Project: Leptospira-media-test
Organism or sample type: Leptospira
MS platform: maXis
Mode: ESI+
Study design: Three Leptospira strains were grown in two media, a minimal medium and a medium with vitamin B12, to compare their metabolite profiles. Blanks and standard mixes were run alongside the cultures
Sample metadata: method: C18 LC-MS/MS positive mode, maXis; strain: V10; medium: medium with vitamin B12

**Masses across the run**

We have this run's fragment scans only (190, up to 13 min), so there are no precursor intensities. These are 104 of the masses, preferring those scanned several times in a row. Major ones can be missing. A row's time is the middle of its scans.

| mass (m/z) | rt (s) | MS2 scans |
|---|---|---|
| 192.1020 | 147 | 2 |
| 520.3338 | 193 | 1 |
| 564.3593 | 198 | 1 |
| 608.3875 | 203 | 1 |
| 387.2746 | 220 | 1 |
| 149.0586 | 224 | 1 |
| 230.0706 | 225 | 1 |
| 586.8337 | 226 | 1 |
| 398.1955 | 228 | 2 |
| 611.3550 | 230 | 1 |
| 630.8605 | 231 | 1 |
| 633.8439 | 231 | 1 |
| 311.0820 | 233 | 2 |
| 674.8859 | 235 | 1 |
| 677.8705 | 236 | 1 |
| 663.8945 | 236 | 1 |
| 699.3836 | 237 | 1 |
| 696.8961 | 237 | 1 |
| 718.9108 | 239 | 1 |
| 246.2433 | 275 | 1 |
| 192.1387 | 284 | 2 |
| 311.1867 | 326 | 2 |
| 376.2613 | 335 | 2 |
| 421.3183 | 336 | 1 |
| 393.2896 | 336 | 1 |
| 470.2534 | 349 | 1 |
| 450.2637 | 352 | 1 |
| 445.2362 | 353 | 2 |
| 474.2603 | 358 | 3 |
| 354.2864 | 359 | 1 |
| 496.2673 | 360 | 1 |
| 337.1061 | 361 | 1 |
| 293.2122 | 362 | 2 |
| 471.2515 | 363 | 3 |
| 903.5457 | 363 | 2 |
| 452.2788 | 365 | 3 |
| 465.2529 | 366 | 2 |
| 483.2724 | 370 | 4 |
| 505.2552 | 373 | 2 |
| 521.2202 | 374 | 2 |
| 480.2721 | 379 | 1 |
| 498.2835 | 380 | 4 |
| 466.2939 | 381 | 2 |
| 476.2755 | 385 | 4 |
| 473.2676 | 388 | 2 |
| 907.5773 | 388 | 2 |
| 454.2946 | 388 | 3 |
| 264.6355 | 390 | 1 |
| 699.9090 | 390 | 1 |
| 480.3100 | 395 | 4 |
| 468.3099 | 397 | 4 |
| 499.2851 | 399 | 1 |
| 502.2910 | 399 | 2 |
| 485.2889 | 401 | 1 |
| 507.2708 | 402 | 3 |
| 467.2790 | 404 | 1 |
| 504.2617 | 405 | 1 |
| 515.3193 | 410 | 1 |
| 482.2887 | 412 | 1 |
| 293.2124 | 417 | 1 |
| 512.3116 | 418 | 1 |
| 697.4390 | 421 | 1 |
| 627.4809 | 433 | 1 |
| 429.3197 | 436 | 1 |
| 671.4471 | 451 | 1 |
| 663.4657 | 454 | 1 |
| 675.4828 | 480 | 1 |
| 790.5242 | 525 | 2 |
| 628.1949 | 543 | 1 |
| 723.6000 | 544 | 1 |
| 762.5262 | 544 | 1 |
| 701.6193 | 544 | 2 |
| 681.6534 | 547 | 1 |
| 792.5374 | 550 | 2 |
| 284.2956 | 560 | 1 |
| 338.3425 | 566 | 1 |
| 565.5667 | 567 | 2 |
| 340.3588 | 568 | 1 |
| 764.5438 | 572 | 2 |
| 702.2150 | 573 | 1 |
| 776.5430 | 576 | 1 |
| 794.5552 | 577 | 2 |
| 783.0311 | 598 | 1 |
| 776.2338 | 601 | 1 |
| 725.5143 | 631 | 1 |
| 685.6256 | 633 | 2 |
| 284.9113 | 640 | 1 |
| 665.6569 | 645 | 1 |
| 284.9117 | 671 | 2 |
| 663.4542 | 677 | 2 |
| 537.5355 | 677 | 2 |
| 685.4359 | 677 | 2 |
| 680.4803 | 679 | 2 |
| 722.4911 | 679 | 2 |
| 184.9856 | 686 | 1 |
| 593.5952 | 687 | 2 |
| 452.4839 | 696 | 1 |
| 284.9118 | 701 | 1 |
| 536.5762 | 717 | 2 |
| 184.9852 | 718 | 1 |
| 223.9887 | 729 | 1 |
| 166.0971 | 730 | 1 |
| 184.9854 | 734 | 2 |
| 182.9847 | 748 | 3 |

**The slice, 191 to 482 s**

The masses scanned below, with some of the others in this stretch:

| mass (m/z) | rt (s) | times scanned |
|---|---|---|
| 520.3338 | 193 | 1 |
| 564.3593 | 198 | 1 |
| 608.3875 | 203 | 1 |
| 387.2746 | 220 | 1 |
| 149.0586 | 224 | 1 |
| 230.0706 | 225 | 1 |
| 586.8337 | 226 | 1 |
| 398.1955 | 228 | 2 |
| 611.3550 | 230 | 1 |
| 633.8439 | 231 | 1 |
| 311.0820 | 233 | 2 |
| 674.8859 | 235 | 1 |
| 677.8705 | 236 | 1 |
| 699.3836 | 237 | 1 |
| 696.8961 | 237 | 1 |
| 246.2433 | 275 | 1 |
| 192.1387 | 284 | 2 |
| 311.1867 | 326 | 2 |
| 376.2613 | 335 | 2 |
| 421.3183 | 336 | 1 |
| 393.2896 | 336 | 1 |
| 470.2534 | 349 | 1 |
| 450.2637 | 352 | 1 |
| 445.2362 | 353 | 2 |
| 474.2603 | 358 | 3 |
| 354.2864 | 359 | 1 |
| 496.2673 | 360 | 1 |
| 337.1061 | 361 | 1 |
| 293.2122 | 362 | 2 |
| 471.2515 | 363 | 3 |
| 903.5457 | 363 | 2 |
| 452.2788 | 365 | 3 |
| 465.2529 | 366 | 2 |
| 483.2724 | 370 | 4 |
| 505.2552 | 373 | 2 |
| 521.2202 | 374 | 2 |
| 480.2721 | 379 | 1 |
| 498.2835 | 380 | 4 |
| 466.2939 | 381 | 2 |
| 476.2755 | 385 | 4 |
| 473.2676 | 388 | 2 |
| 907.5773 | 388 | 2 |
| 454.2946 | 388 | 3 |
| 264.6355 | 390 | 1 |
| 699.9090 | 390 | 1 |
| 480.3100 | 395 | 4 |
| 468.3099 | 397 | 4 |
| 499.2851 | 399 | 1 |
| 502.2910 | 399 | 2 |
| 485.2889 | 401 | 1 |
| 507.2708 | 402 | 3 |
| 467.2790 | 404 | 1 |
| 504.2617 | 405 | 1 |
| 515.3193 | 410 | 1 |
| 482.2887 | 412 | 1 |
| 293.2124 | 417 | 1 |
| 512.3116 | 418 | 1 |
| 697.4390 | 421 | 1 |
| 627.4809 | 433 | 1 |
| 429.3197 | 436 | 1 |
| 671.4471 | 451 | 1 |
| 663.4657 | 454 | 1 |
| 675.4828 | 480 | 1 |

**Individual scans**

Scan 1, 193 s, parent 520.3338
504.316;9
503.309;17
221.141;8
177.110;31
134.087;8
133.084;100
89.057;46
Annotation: The ion is C22H50NO12+. A better scan would help confirm this. Much of the strong signal is not assigned to this ion.

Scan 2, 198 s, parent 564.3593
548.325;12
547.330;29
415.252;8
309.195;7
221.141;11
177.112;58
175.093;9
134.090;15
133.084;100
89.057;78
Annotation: The ion is C24H54NO13+. A better scan would help confirm this. Much of the strong signal is not assigned to this ion.

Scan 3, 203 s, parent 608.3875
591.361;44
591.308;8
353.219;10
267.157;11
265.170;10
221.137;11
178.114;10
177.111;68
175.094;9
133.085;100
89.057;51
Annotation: The ion is C26H58NO14+. A better scan would help confirm this.

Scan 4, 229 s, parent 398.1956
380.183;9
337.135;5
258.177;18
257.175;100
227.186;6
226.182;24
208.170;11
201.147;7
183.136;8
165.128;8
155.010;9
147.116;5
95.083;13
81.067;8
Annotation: Mass differences fit C2H8NO4P to 257.175. Fragments with one fitting formula: 165.128 C11H17O+.

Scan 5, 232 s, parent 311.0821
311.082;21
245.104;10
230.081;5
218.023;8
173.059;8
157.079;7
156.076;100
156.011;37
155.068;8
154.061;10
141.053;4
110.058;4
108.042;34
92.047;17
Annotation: Likely Sulfadimethoxine, COc1cc(NS(=O)(=O)c2ccc(N)cc2)nc(OC)n1 (C12H14N4O4S, [M+H]+). (p = 0.79). Class: Benzene and substituted derivatives.
Structure candidates for C12H14N4O4S [M+H]+, most likely first: Sulfadimethoxine, COc1cc(NS(=O)(=O)c2ccc(N)cc2)nc(OC)n1, p=0.79; sulphamoprine, COc1cc(OC)nc(NS(=O)(=O)c2ccc(N)cc2)n1, p=0.09; Sulfadoxine, COc1ncnc(NS(=O)(=O)c2ccc(N)cc2)c1OC, p=0.05; none of these, p=0.07
Fragment ions: 311.082 = C12H15N4O4S+ (precursor); 245.104 = C12H13N4O2+ (loss of H2O2S); 218.023 = C6H8N3O4S+ (loss of C6H7N); 156.076 = C6H10N3O2+; 156.011 = C6H6NO2S+; 154.061 = C6H8N3O2+

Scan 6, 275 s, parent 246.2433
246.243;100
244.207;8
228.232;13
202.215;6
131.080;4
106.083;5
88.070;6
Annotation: Ion formula probably C14H32NO2+. A better scan would help confirm this.

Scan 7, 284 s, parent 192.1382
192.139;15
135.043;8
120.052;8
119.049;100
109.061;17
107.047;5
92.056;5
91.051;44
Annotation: The ion is C12H18NO+. A better scan would help confirm this. (p = 0.97).
Fragment ions: 192.139 = C12H18NO+ (precursor); 119.049 = C8H7O+ (loss of C4H11N)

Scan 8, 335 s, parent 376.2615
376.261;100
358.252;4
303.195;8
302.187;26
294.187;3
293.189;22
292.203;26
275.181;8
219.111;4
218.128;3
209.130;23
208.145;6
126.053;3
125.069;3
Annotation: Likely CC(C)(C)C(=O)Nc1cc(NC(=O)C(C)(C)C)cc(NC(=O)C(C)(C)C)c1 (C21H33N3O3, [M+H]+). (p = 0.70).
Structure candidates for C21H33N3O3 [M+H]+, most likely first: CC(C)(C)C(=O)Nc1cc(NC(=O)C(C)(C)C)cc(NC(=O)C(C)(C)C)c1, p=0.70; none of these, p=0.30
Fragment ions: 376.261 = C21H34N3O3+ (precursor); 303.195 = C19H27O3+ (loss of C2H7N3); 292.203 = C16H26N3O2+ (loss of C5H8O); 218.128 = C12H16N3O+; 208.145 = C11H18N3O+

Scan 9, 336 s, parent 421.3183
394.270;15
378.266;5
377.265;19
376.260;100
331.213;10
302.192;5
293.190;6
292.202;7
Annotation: Ranked ion formulas (unconfirmed): C23H41N4O3+ 0.19. Mass differences fit C2H7N to 376.260.

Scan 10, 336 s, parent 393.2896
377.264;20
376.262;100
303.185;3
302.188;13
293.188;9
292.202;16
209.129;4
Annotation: Elutes with scan 8, and together they fit one molecule, C21H33N3O3, as [M+H]+ there and [M+NH4]+ here. That would make the ion C21H37N4O3+.

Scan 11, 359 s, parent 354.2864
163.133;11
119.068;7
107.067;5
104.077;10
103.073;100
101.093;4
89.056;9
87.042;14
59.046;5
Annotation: Ion formula probably C17H40NO6+. A better scan would help confirm this. Much of the strong signal is not assigned to this ion.

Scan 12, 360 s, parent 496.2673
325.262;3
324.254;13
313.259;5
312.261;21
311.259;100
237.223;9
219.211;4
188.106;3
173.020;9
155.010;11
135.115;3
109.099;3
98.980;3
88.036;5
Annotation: A weak lead: LPS 16:1, C22H42NO9P, [M+H]+. (p = 0.65).
Fragment ions: 324.254 = C19H34NO3+; 311.259 = C19H35O3+; 219.211 = C16H27+; 173.020 = C3H10O6P+; 155.010 = C3H8O5P+

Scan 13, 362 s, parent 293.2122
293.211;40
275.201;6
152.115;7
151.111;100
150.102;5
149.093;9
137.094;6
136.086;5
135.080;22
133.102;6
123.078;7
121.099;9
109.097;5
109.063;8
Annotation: Ranked ion formulas (unconfirmed): C18H29O3+ 0.91. Assuming C18H29O3+: assigned ions: 275.201 C18H27O2+, 151.111 C10H15O+, 135.080 C9H11O+.

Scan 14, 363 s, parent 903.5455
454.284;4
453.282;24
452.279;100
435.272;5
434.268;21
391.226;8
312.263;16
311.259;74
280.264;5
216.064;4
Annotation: Ion formula probably C42H85N2O14P2+. (p = 0.82).
Fragment ions: 280.264 = C18H34NO+; 216.064 = C5H15NO6P+

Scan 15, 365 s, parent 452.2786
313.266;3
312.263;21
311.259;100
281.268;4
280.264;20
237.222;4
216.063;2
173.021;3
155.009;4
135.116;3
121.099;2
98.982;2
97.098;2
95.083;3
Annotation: Lipid: LPE 16:1 (C21H42NO7P, [M+H]+).
Fragment ions: 311.259 = C19H35O3+; 280.264 = C18H34NO+; 155.009 = C3H8O5P+

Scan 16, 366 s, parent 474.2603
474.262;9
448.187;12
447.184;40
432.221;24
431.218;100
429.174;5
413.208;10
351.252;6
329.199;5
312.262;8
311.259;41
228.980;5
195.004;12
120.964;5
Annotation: A weak lead: LPE 16:1, C21H42NO7P, [M+Na]+. (p = 0.53).
Fragment ions: 474.262 = C21H42NNaO7P+ (precursor); 431.218 = C19H37NaO7P+ (loss of C2H5N); 413.208 = C19H35NaO6P+ (loss of C2H7NO); 311.259 = C19H35O3+; 195.004 = C3H9NaO6P+

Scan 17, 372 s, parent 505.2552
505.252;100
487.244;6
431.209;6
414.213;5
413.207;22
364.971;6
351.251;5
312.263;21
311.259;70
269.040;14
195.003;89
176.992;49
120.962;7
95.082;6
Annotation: [M+Na]+ of LPG 16:1, C22H43O9P. (p = 0.96).
Fragment ions: 505.252 = C22H43NaO9P+ (precursor); 487.244 = C22H41NaO8P+ (loss of H2O); 311.259 = C19H35O3+; 195.003 = C3H9NaO6P+; 176.992 = C3H7NaO5P+

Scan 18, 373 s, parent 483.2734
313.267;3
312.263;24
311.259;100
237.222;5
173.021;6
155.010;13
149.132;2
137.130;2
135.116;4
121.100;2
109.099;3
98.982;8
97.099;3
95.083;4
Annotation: Comes out with scan 17, and the two masses fit one molecule, C22H43O9P, as [M+Na]+ there and [M+H]+ here. A weak lead: LPG 16:1, C22H43O9P, [M+H]+. (p = 0.52).
Fragment ions: 311.259 = C19H35O3+; 237.222 = C16H29O+; 173.021 = C3H10O6P+; 155.010 = C3H8O5P+; 135.116 = C10H15+

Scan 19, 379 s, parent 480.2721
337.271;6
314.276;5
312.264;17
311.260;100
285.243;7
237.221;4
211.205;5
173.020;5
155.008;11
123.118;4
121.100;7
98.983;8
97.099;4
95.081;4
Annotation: The ion is C22H43NO8P+. (p = 0.96).
Fragment ions: 311.260 = C19H35O3+; 285.243 = C17H33O3+; 237.221 = C16H29O+; 211.205 = C14H27O+; 173.020 = C3H10O6P+; 123.118 = C9H15+; 121.100 = C9H13+

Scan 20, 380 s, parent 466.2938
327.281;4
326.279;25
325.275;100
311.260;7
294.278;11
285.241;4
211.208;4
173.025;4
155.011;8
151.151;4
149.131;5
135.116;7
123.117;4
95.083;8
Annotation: lysophosphatidylethanolamine; LPE 17:1; C22H44NO7P; [M+H]+.
Fragment ions: 325.275 = C20H37O3+; 294.278 = C19H36NO+; 285.241 = C17H33O3+; 155.011 = C3H8O5P+; 149.131 = C11H17+; 135.116 = C10H15+

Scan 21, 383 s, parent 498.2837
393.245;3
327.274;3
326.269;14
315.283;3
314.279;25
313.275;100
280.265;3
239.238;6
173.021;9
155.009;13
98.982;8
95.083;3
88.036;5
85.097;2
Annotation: A weak lead: LPS 16:0, C22H44NO9P, [M+H]+. A better scan would help confirm this. (p = 0.65).
Fragment ions: 326.269 = C19H36NO3+; 313.275 = C19H37O3+; 239.238 = C16H31O+; 173.021 = C3H10O6P+

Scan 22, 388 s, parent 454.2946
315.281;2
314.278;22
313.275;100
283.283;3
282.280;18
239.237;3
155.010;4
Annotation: [M+H]+ of LPE 16:0, C21H44NO7P (rule-based lipid annotation). Branching and the place of the chain on the backbone are not determined.
Fragment ions: 313.275 = C19H37O3+; 282.280 = C18H36NO+; 155.010 = C3H8O5P+

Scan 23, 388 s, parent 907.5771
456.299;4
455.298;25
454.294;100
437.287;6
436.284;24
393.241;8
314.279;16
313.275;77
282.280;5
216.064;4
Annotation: Elutes with scan 22, and together they fit one molecule, C21H44NO7P, as [M+H]+ there and [2M+H]+ here. So this ion is probably C42H89N2O14P2+.
Fragment ions: 282.280 = C18H36NO+; 216.064 = C5H15NO6P+

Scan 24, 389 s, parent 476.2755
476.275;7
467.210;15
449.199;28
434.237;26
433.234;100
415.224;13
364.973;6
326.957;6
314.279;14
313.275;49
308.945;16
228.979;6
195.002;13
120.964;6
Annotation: Appears at about the same time as scan 22, and the two masses fit one molecule, C21H44NO7P, as [M+H]+ there and [M+Na]+ here. A weak lead: LPE 16:0, C21H44NO7P, [M+Na]+. (p = 0.59).
Fragment ions: 476.275 = C21H44NNaO7P+ (precursor); 433.234 = C19H39NaO7P+ (loss of C2H5N); 415.224 = C19H37NaO6P+ (loss of C2H7NO); 313.275 = C19H37O3+; 195.002 = C3H9NaO6P+

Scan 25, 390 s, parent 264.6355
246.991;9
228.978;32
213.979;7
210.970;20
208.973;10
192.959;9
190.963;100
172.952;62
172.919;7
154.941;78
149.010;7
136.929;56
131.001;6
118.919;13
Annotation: Likely inorganic or metal-containing ion. (p = 0.80)

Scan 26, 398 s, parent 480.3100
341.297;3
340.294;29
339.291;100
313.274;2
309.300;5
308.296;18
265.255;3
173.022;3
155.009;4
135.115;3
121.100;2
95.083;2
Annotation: Fragments are those of a lysophosphatidylethanolamine. Mass fits LPE 18:1, C23H46NO7P, as [M+H]+.
Fragment ions: 339.291 = C21H39O3+; 308.296 = C20H38NO+; 155.009 = C3H8O5P+

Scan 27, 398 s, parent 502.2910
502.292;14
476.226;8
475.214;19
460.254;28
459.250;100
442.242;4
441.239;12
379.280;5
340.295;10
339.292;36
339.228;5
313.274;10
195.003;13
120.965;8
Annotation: Comes out with scan 26, and the two masses fit one molecule, C23H46NO7P, as [M+H]+ there and [M+Na]+ here. So this ion is probably C23H46NNaO7P+.
Fragment ions: 502.292 = C23H46NNaO7P+ (precursor); 459.250 = C21H41NaO7P+ (loss of C2H5N); 441.239 = C21H39NaO6P+ (loss of C2H7NO); 379.280 = C21H40NaO4+; 313.274 = C19H37O3+; 195.003 = C3H9NaO6P+

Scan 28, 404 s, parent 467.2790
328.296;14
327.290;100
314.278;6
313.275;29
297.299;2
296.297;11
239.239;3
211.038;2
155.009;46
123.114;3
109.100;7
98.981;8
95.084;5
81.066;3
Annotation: Ion formula probably C22H44O8P+. A better scan would help confirm this. (p = 0.85).
Fragment ions: 327.290 = C20H39O3+; 313.275 = C19H37O3+

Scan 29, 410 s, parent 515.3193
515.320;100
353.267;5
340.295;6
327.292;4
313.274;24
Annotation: A weak lead: MGMG 16:0, C25H48O9, [M+Na]+. (p = 0.53).
Fragment ions: 515.320 = C25H48NaO9+ (precursor); 313.274 = C19H37O3+

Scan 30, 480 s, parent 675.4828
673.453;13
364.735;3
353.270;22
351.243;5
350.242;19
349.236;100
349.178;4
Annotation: Ion formula probably C38H68NaO8+. (p = 0.64).
Fragment ions: 353.270 = C21H37O4+

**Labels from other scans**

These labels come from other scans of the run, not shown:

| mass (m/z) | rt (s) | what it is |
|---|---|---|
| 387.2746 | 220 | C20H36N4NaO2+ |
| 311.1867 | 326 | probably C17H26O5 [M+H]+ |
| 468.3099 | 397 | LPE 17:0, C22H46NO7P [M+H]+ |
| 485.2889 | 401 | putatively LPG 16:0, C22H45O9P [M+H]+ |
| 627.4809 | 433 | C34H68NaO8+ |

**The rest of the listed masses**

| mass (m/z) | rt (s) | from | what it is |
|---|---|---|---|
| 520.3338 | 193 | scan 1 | probably C22H50NO12+ (the spectrum may be mixed) |
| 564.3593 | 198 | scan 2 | probably C24H54NO13+ (the spectrum may be mixed) |
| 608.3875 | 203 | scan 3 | probably C26H58NO14+ |
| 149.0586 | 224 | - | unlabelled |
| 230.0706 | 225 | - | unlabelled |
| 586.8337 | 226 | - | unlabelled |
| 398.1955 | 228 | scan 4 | unlabelled |
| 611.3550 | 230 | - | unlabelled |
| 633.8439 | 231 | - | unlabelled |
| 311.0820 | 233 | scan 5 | likely Sulfadimethoxine, C12H14N4O4S [M+H]+, often an added standard |
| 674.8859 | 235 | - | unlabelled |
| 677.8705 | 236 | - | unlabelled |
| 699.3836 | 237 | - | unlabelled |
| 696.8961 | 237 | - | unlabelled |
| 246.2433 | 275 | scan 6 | tentatively C14H32NO2+ |
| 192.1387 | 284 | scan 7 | probably C12H18NO+ |
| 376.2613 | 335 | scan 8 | likely CC(C)(C)C(=O)Nc1cc(NC(=O)C(C)(C)C)cc(NC(=O)C(C)(C)C)c1, C21H33N3O3 [M+H]+, usually a lab contaminant |
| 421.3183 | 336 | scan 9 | unlabelled |
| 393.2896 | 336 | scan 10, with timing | probably [M+NH4]+ of the molecule that gives 376.2613 (C21H33N3O3), usually a lab contaminant |
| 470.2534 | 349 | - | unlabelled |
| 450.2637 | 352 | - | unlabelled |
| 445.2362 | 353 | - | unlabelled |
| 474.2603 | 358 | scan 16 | tentatively LPE 16:1, C21H42NO7P [M+Na]+ |
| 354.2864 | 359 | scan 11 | tentatively C17H40NO6+ (the spectrum may be mixed) |
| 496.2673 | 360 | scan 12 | tentatively LPS 16:1, C22H42NO9P [M+H]+ |
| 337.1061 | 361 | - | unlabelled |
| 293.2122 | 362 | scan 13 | unlabelled |
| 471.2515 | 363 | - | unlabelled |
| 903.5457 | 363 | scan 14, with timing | probably [2M+H]+ of the molecule that gives 452.2788 (LPE 16:1) |
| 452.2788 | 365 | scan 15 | LPE 16:1, C21H42NO7P [M+H]+ |
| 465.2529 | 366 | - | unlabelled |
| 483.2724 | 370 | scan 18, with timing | probably [M+H]+ of the molecule that gives 505.2552 (LPG 16:1) |
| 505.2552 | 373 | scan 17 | LPG 16:1, C22H43O9P [M+Na]+ |
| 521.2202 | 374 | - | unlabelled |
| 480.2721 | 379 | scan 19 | C22H43NO8P+ |
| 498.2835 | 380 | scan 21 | tentatively LPS 16:0, C22H44NO9P [M+H]+ |
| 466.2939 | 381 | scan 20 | LPE 17:1, C22H44NO7P [M+H]+ |
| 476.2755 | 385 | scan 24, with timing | probably [M+Na]+ of the molecule that gives 454.2946 (LPE 16:0) |
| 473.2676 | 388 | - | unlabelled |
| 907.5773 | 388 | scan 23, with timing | probably [2M+H]+ of the molecule that gives 454.2946 (LPE 16:0) |
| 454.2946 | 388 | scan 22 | LPE 16:0, C21H44NO7P [M+H]+ |
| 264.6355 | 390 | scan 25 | probably an inorganic or metal-containing ion |
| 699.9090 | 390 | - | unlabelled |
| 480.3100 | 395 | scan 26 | LPE 18:1, C23H46NO7P [M+H]+ |
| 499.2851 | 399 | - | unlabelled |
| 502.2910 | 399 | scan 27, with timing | probably [M+Na]+ of the molecule that gives 480.3100 (LPE 18:1) |
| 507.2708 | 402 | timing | probably [M+Na]+ of the molecule that gives 485.2889 (putatively LPG 16:0) |
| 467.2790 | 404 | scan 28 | tentatively C22H44O8P+ |
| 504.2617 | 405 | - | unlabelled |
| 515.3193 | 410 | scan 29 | tentatively MGMG 16:0, C25H48O9 [M+Na]+ |
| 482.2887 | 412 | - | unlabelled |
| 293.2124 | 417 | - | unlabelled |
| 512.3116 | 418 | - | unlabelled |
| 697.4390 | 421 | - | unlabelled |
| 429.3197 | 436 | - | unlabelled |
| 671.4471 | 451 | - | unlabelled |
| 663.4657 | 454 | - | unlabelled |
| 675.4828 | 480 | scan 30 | tentatively C38H68NaO8+ |

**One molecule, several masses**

- At 335 s, 2 masses probably come from one molecule, likely CC(C)(C)C(=O)Nc1cc(NC(=O)C(C)(C)C)cc(NC(=O)C(C)(C)C)c1 (C21H33N3O3), usually a lab contaminant: 376.2613 [M+H]+ and 393.2896 [M+NH4]+.
- At 365 s, 2 masses probably come from one molecule, LPE 16:1 (C21H42NO7P): 452.2788 [M+H]+ and 903.5457 [2M+H]+.
- At 373 s, 2 masses probably come from one molecule, LPG 16:1 (C22H43O9P): 505.2552 [M+Na]+ and 483.2724 [M+H]+.
- At 388 s, 3 masses probably come from one molecule, LPE 16:0 (C21H44NO7P): 454.2946 [M+H]+, 476.2755 [M+Na]+ and 907.5773 [2M+H]+.
- At 395 s, 2 masses probably come from one molecule, LPE 18:1 (C23H46NO7P): 480.3100 [M+H]+ and 502.2910 [M+Na]+.
- At 401 s, 2 masses probably come from one molecule, putatively LPG 16:0 (C22H45O9P): 485.2889 [M+H]+ and 507.2708 [M+Na]+.